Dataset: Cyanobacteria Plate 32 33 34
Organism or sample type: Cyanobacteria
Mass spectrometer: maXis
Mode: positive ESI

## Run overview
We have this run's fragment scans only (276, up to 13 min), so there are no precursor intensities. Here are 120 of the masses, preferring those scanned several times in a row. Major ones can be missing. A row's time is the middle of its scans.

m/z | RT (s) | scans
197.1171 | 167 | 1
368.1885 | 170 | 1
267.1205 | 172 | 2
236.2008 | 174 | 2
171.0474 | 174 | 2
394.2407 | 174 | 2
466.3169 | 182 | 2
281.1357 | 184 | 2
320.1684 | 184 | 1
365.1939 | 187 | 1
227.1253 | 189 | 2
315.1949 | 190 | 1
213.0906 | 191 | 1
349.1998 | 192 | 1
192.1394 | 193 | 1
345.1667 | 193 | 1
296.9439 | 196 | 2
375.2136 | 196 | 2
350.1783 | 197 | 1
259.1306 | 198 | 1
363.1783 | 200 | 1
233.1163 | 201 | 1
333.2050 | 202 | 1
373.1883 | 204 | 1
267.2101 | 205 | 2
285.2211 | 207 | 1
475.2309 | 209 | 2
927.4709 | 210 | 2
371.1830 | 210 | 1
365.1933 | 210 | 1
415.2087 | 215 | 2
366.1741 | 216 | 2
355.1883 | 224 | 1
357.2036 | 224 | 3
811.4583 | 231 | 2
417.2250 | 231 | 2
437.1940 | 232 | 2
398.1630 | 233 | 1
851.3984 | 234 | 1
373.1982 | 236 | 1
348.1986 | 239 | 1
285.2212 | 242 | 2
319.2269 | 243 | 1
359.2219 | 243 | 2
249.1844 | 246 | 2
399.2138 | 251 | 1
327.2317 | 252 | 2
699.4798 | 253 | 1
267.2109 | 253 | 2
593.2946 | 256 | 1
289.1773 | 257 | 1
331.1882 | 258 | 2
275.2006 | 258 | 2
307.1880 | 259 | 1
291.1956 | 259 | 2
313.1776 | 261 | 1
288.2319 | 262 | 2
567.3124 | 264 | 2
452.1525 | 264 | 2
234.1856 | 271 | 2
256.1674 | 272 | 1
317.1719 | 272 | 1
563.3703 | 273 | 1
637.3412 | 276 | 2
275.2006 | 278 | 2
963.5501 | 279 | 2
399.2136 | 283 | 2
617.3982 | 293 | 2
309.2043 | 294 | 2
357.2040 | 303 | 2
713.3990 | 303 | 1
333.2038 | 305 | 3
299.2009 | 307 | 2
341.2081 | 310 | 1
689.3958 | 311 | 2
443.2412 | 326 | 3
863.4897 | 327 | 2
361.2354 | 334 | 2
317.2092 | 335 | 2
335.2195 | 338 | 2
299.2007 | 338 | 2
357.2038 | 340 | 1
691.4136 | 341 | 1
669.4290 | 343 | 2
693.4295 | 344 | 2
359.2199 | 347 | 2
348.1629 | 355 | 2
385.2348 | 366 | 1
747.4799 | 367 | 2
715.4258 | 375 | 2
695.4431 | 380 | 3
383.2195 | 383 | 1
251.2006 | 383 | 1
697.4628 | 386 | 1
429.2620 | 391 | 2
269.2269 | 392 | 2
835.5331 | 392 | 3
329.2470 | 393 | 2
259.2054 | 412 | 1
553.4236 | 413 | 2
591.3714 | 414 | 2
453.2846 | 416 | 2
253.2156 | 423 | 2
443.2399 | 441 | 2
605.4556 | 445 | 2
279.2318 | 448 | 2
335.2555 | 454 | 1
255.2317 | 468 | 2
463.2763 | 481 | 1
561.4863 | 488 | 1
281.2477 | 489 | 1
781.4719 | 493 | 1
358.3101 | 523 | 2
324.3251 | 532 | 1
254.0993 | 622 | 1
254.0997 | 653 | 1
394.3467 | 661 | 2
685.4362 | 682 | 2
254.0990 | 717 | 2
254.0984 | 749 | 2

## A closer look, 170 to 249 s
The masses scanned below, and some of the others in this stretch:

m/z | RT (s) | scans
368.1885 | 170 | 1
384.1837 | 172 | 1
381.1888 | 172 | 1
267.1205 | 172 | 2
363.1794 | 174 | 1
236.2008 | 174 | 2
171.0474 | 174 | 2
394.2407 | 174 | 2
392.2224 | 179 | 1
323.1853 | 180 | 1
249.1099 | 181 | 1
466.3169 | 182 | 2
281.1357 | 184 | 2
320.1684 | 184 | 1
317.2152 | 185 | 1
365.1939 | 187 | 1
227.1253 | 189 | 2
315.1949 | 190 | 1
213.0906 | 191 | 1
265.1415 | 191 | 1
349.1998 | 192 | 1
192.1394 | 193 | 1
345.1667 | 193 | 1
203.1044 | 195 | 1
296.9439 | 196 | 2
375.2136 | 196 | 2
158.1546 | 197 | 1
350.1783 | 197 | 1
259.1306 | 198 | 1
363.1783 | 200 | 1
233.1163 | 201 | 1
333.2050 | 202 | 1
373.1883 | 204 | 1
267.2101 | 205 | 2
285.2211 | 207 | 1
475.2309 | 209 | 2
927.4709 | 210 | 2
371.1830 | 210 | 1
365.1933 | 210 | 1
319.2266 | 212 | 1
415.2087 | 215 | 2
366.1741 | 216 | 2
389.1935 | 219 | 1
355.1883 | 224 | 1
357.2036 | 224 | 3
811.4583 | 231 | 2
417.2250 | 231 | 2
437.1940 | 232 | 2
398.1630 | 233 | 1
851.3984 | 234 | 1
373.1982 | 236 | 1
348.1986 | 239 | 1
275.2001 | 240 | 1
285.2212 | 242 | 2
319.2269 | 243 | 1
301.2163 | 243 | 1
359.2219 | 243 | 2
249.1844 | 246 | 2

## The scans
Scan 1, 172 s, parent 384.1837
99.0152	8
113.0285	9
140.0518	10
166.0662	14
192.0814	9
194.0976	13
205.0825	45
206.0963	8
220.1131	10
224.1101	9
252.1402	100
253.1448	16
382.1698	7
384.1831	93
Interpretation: Mass differences fit C5H8O4 to 252.1402. Small ions: 166.0662 C12H8N+.

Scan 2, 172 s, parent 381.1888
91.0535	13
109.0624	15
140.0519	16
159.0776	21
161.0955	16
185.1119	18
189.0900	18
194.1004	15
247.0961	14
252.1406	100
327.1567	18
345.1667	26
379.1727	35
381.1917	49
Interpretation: Mass differences fit 2 H2O to 345.1667, 3 H2O to 327.1567. Small ions: 91.0535 C7H7+.

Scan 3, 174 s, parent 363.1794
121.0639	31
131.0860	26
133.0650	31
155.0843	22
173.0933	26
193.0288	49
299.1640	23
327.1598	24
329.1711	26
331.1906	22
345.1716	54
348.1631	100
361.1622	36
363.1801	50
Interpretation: Best ion formula, uncertain: C20H27O6+. The call may need more than this one scan. Confidence 0.73.
Peaks:
121.0639: C8H9O+
131.0860: C10H11+
133.0650: C9H9O+
155.0843: C12H11+
299.1640: C19H23O3+ loss of CH2O2 + H2O
327.1598: C20H23O4+ loss of 2 H2O
345.1716: C20H25O5+ loss of H2O
363.1801: C20H27O6+ (precursor)

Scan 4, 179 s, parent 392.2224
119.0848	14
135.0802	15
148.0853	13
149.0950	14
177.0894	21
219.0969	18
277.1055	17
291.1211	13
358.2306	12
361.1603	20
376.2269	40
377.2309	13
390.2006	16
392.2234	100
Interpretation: Small ions: 119.0848 C9H11+.

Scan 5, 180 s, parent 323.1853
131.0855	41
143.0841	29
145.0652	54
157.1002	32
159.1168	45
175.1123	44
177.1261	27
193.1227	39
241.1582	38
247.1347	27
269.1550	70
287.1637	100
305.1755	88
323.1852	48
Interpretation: Composition C18H27O5+; not identified further. Confidence 0.99.
Peaks:
131.0855: C10H11+
145.0652: C10H9O+
157.1002: C12H13+
159.1168: C12H15+
175.1123: C12H15O+
177.1261: C12H17O+
193.1227: C12H17O2+
241.1582: C17H21O+
269.1550: C18H21O2+ loss of 3 H2O
287.1637: C18H23O3+ loss of 2 H2O
305.1755: C18H25O4+ loss of H2O
323.1852: C18H27O5+ (precursor)

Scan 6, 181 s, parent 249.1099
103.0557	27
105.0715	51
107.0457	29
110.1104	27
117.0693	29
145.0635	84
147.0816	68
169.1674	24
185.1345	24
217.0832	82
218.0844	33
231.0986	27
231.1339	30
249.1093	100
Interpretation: Best ion formula, uncertain: C12H18NaO4+. A better scan would help confirm this.

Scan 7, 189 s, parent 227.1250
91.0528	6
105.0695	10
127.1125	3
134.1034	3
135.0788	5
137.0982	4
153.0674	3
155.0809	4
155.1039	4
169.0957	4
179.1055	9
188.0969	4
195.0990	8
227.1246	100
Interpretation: Best ion formula, uncertain: C10H20NaO4+. A better scan would help confirm this.

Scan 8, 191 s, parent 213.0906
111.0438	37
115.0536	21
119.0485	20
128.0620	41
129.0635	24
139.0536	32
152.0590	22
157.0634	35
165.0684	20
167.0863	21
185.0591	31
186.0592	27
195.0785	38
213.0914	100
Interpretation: Composition C14H13O2+; not identified further.

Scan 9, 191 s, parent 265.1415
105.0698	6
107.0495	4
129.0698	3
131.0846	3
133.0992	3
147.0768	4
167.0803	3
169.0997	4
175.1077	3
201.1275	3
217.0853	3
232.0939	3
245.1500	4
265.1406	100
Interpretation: Best ion formula, uncertain: C13H22NaO4+.

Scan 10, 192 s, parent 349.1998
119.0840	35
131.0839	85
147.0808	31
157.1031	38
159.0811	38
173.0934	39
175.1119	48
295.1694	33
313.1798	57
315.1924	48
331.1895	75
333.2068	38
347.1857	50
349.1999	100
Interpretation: Likely formula C20H28O5 ([M+H]+, ion C20H29O5+).

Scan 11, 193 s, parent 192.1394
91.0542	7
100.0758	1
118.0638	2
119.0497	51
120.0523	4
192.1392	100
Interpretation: Composition C12H18NO+; not identified further. Confidence 1.00. Class: Benzene and substituted derivatives.
Peaks:
91.0542: C7H7+
119.0497: C8H7O+ loss of C4H11N
192.1392: C12H18NO+ (precursor)

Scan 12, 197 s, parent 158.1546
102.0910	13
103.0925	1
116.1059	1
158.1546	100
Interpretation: Likely formula C9H19NO ([M+H]+, ion C9H20NO+). Confidence 0.99.
Structure candidates for C9H19NO [M+H]+, most likely first:
6% N-(2-methylpropyl)pentanamide, CCCCC(=O)NCC(C)C
3% N,N-dibutylformamide, CCCCN(C=O)CCCC
3% 3-methyl-N-(2-methylpropyl)butanamide, CC(C)CNC(=O)CC(C)C
88% other
Peaks:
102.0910: C5H12NO+ loss of C4H8
116.1059: C6H14NO+ loss of C3H6
158.1546: C9H20NO+ (precursor)

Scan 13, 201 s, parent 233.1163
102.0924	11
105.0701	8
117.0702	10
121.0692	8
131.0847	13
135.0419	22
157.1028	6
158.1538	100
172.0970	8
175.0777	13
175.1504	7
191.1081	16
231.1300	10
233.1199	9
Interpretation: Small ions: 117.0702 C9H9+, 105.0701 C8H9+.

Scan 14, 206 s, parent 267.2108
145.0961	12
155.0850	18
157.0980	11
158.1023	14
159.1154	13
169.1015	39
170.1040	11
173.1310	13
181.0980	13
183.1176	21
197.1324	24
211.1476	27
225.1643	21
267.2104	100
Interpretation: Best ion formula, uncertain: C20H27+. May be an in-source fragment. Confidence 0.82.
Peaks:
155.0850: C12H11+
169.1015: C13H13+ loss of C7H14
183.1176: C14H15+ loss of C6H12
197.1324: C15H17+ loss of C5H10
211.1476: C16H19+ loss of C4H8
225.1643: C17H21+ loss of C3H6
267.2104: C20H27+ (precursor)

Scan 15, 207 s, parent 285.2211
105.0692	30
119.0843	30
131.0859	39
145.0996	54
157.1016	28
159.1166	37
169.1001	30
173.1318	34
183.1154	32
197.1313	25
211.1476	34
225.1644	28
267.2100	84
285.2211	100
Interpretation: A weak lead: FA 20:5, C20H30O2, [M+H-H2O]+. Confidence 0.60.
Peaks:
105.0692: C8H9+
131.0859: C10H11+
157.1016: C12H13+
159.1166: C12H15+
169.1001: C13H13+
173.1318: C13H17+
197.1313: C15H17+ loss of C5H12O
211.1476: C16H19+ loss of C4H10O
225.1644: C17H21+ loss of C3H8O
267.2100: C20H27+ loss of H2O
285.2211: C20H29O+ (precursor)

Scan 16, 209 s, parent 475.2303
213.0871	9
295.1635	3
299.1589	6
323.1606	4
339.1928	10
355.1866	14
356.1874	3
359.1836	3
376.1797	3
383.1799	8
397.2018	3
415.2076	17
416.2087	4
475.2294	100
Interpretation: Likely formula C24H36O8 ([M+Na]+, ion C24H36NaO8+). Confidence 0.95.
Peaks:
213.0871: C12H14NaO2+
323.1606: C19H24NaO3+
339.1928: C20H28NaO3+
355.1866: C20H28NaO4+
397.2018: C24H29O5+
415.2076: C22H32NaO6+ loss of C2H4O2
475.2294: C24H36NaO8+ (precursor)

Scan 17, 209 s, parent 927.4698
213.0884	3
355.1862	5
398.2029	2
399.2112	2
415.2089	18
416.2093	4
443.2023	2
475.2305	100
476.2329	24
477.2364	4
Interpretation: Comes out with scan 16, and together they fit one molecule, C24H36O8, as [M+Na]+ there and [2M+Na]+ here. So this ion is probably C48H72NaO16+.
Peaks:
355.1862: C20H28NaO4+

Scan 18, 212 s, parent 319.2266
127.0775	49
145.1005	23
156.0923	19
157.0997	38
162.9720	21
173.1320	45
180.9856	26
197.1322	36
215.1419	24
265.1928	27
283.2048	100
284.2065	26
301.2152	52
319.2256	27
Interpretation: Composition C20H31O3+; not identified further.

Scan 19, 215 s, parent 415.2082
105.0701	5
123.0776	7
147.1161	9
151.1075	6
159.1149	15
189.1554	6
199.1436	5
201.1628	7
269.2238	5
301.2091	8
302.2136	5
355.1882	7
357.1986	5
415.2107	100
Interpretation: Best ion formula, uncertain: C22H32NaO6+.

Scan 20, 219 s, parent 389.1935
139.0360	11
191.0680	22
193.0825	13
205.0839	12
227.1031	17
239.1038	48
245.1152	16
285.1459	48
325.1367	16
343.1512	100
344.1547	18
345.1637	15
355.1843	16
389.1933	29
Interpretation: Best ion formula, uncertain: C20H30NaO6+. Confidence 0.60.
Peaks:
139.0360: C5H8NaO3+
191.0680: C9H12NaO3+
193.0825: C9H14NaO3+
205.0839: C10H14NaO3+
227.1031: C13H16NaO2+
239.1038: C14H16NaO2+
245.1152: C13H18NaO3+
285.1459: C16H22NaO3+
343.1512: C18H24NaO5+ loss of C2H6O
389.1933: C20H30NaO6+ (precursor)

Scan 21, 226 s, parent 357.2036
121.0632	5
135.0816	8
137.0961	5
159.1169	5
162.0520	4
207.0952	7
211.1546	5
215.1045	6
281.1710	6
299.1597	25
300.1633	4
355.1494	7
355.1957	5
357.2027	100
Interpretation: Best ion formula, uncertain: C20H30NaO4+. Confidence 0.54.
Peaks:
121.0632: C6H10NaO+
137.0961: C9H13O+
159.1169: C12H15+
215.1045: C12H16NaO2+
281.1710: C14H26NaO4+ loss of C6H4
299.1597: C17H24NaO3+ loss of C3H6O

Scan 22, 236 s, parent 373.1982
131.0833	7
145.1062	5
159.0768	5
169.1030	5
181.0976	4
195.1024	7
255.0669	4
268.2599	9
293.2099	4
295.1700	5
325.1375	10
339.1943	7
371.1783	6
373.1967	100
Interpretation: Best ion formula, uncertain: C20H30NaO5+.

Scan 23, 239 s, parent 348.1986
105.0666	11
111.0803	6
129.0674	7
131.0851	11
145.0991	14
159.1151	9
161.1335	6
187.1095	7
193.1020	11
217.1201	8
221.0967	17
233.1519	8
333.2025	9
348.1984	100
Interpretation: Small ions: 161.1335 C12H17+, 131.0851 C10H11+.

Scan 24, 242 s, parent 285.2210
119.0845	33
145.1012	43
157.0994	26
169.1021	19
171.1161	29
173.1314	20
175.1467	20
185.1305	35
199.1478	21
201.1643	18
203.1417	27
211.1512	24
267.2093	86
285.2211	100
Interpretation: Composition C20H29O+; not identified further. Confidence 1.00.
Peaks:
119.0845: C9H11+
169.1021: C13H13+
171.1161: C13H15+
173.1314: C13H17+
199.1478: C15H19+ loss of C5H10O
201.1643: C15H21+ loss of C5H8O
203.1417: C14H19O+ loss of C6H10
267.2093: C20H27+ loss of H2O
285.2211: C20H29O+ (precursor)

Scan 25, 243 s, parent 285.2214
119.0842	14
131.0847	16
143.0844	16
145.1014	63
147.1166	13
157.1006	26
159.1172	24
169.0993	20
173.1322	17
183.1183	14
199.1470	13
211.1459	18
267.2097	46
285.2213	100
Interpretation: Composition C20H29O+; not identified further. Confidence 1.00.
Peaks:
131.0847: C10H11+
143.0844: C11H11+
147.1166: C11H15+
157.1006: C12H13+
159.1172: C12H15+
173.1322: C13H17+
199.1470: C15H19+ loss of C5H10O
267.2097: C20H27+ loss of H2O
285.2213: C20H29O+ (precursor)

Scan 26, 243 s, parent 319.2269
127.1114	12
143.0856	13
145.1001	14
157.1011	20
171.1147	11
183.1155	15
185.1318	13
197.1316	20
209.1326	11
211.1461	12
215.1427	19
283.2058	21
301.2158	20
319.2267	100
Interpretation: Composition C20H31O3+; not identified further. Confidence 1.00.
Peaks:
127.1114: C8H15O+
143.0856: C11H11+
157.1011: C12H13+
185.1318: C14H17+
215.1427: C15H19O+
283.2058: C20H27O+ loss of 2 H2O
301.2158: C20H29O2+ loss of H2O
319.2267: C20H31O3+ (precursor)

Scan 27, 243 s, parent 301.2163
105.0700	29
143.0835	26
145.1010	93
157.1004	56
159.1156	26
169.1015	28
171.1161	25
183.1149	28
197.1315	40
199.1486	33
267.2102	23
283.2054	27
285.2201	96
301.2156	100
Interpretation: Composition C20H29O2+; not identified further. Confidence 1.00.
Peaks:
105.0700: C8H9+
157.1004: C12H13+
169.1015: C13H13+
171.1161: C13H15+
197.1315: C15H17+
199.1486: C15H19+
283.2054: C20H27O+ loss of H2O
301.2156: C20H29O2+ (precursor)

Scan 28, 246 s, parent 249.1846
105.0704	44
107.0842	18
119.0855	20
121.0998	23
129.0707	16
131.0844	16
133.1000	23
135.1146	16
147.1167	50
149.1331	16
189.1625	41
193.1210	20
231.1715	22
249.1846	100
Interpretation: Composition C16H25O2+; not identified further. Confidence 1.00.
Peaks:
105.0704: C8H9+
119.0855: C9H11+
129.0707: C10H9+
131.0844: C10H11+
147.1167: C11H15+
149.1331: C11H17+
189.1625: C14H21+ loss of C2H4O2
193.1210: C12H17O2+ loss of C4H8
249.1846: C16H25O2+ (precursor)

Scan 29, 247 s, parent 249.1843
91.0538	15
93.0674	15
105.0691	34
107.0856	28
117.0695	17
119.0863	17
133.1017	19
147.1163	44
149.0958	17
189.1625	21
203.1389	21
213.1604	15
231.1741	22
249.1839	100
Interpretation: Composition C16H25O2+; not identified further. Confidence 1.00.
Peaks:
91.0538: C7H7+
105.0691: C8H9+
107.0856: C8H11+
117.0695: C9H9+
119.0863: C9H11+
133.1017: C10H13+
147.1163: C11H15+
149.0958: C10H13O+
189.1625: C14H21+ loss of C2H4O2
231.1741: C16H23O+ loss of H2O
249.1839: C16H25O2+ (precursor)

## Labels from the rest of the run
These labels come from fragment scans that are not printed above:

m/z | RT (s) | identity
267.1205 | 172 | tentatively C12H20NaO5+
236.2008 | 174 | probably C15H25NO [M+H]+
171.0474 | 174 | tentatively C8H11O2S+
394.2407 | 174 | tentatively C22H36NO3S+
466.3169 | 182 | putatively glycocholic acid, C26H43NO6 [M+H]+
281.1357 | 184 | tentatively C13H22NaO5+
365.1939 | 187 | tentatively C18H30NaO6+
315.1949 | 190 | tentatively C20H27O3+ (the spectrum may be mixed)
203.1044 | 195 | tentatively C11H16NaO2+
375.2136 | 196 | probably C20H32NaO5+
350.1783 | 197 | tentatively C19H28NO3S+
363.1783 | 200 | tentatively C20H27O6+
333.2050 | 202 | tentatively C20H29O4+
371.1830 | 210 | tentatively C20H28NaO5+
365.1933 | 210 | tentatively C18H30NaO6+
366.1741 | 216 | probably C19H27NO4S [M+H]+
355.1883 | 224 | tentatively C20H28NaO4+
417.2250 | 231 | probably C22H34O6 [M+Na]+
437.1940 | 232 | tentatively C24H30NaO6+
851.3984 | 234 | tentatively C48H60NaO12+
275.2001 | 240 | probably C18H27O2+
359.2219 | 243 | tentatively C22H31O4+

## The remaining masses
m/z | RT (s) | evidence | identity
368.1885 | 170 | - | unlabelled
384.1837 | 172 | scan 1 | unlabelled
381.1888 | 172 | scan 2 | unlabelled
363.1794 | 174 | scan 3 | tentatively C20H27O6+
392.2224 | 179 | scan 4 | unlabelled
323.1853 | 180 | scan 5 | C18H27O5+
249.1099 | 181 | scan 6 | tentatively C12H18NaO4+
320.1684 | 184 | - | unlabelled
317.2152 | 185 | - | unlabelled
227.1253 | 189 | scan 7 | tentatively C10H20NaO4+
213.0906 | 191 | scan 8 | probably C14H13O2+
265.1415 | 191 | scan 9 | tentatively C13H22NaO4+
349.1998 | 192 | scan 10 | probably C20H28O5 [M+H]+
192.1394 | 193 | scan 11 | C12H18NO+
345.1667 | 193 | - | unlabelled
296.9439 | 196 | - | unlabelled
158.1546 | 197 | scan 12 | probably C9H19NO [M+H]+
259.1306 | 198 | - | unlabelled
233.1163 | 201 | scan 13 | unlabelled
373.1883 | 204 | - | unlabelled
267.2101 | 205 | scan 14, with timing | probably [M+H-2H2O]+ of the molecule that gives 285.2211 (tentatively FA 20:5)
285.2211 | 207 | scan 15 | tentatively FA 20:5, C20H30O2 [M+H-H2O]+
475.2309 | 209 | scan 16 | probably C24H36O8 [M+Na]+
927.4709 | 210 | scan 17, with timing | probably [2M+Na]+ of the molecule that gives 475.2309 (C24H36O8)
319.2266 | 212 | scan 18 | probably C20H31O3+
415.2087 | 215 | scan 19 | tentatively C22H32NaO6+
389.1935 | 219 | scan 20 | tentatively C20H30NaO6+
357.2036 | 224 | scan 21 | tentatively C20H30NaO4+
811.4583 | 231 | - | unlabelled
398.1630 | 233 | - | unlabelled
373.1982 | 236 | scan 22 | tentatively C20H30NaO5+
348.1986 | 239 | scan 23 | unlabelled
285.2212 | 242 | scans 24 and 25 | C20H29O+
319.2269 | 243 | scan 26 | C20H31O3+
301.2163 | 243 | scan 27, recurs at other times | C20H29O2+ (perhaps background, or a peak's tail)
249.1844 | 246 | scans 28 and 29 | C16H25O2+

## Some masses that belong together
- At 207 s, 2 masses probably come from one molecule, tentatively FA 20:5 (C20H30O2): 285.2211 [M+H-H2O]+ and 267.2101 [M+H-2H2O]+.
- At 209 s, 2 masses probably come from one molecule, C24H36O8: 475.2309 [M+Na]+ and 927.4709 [2M+Na]+.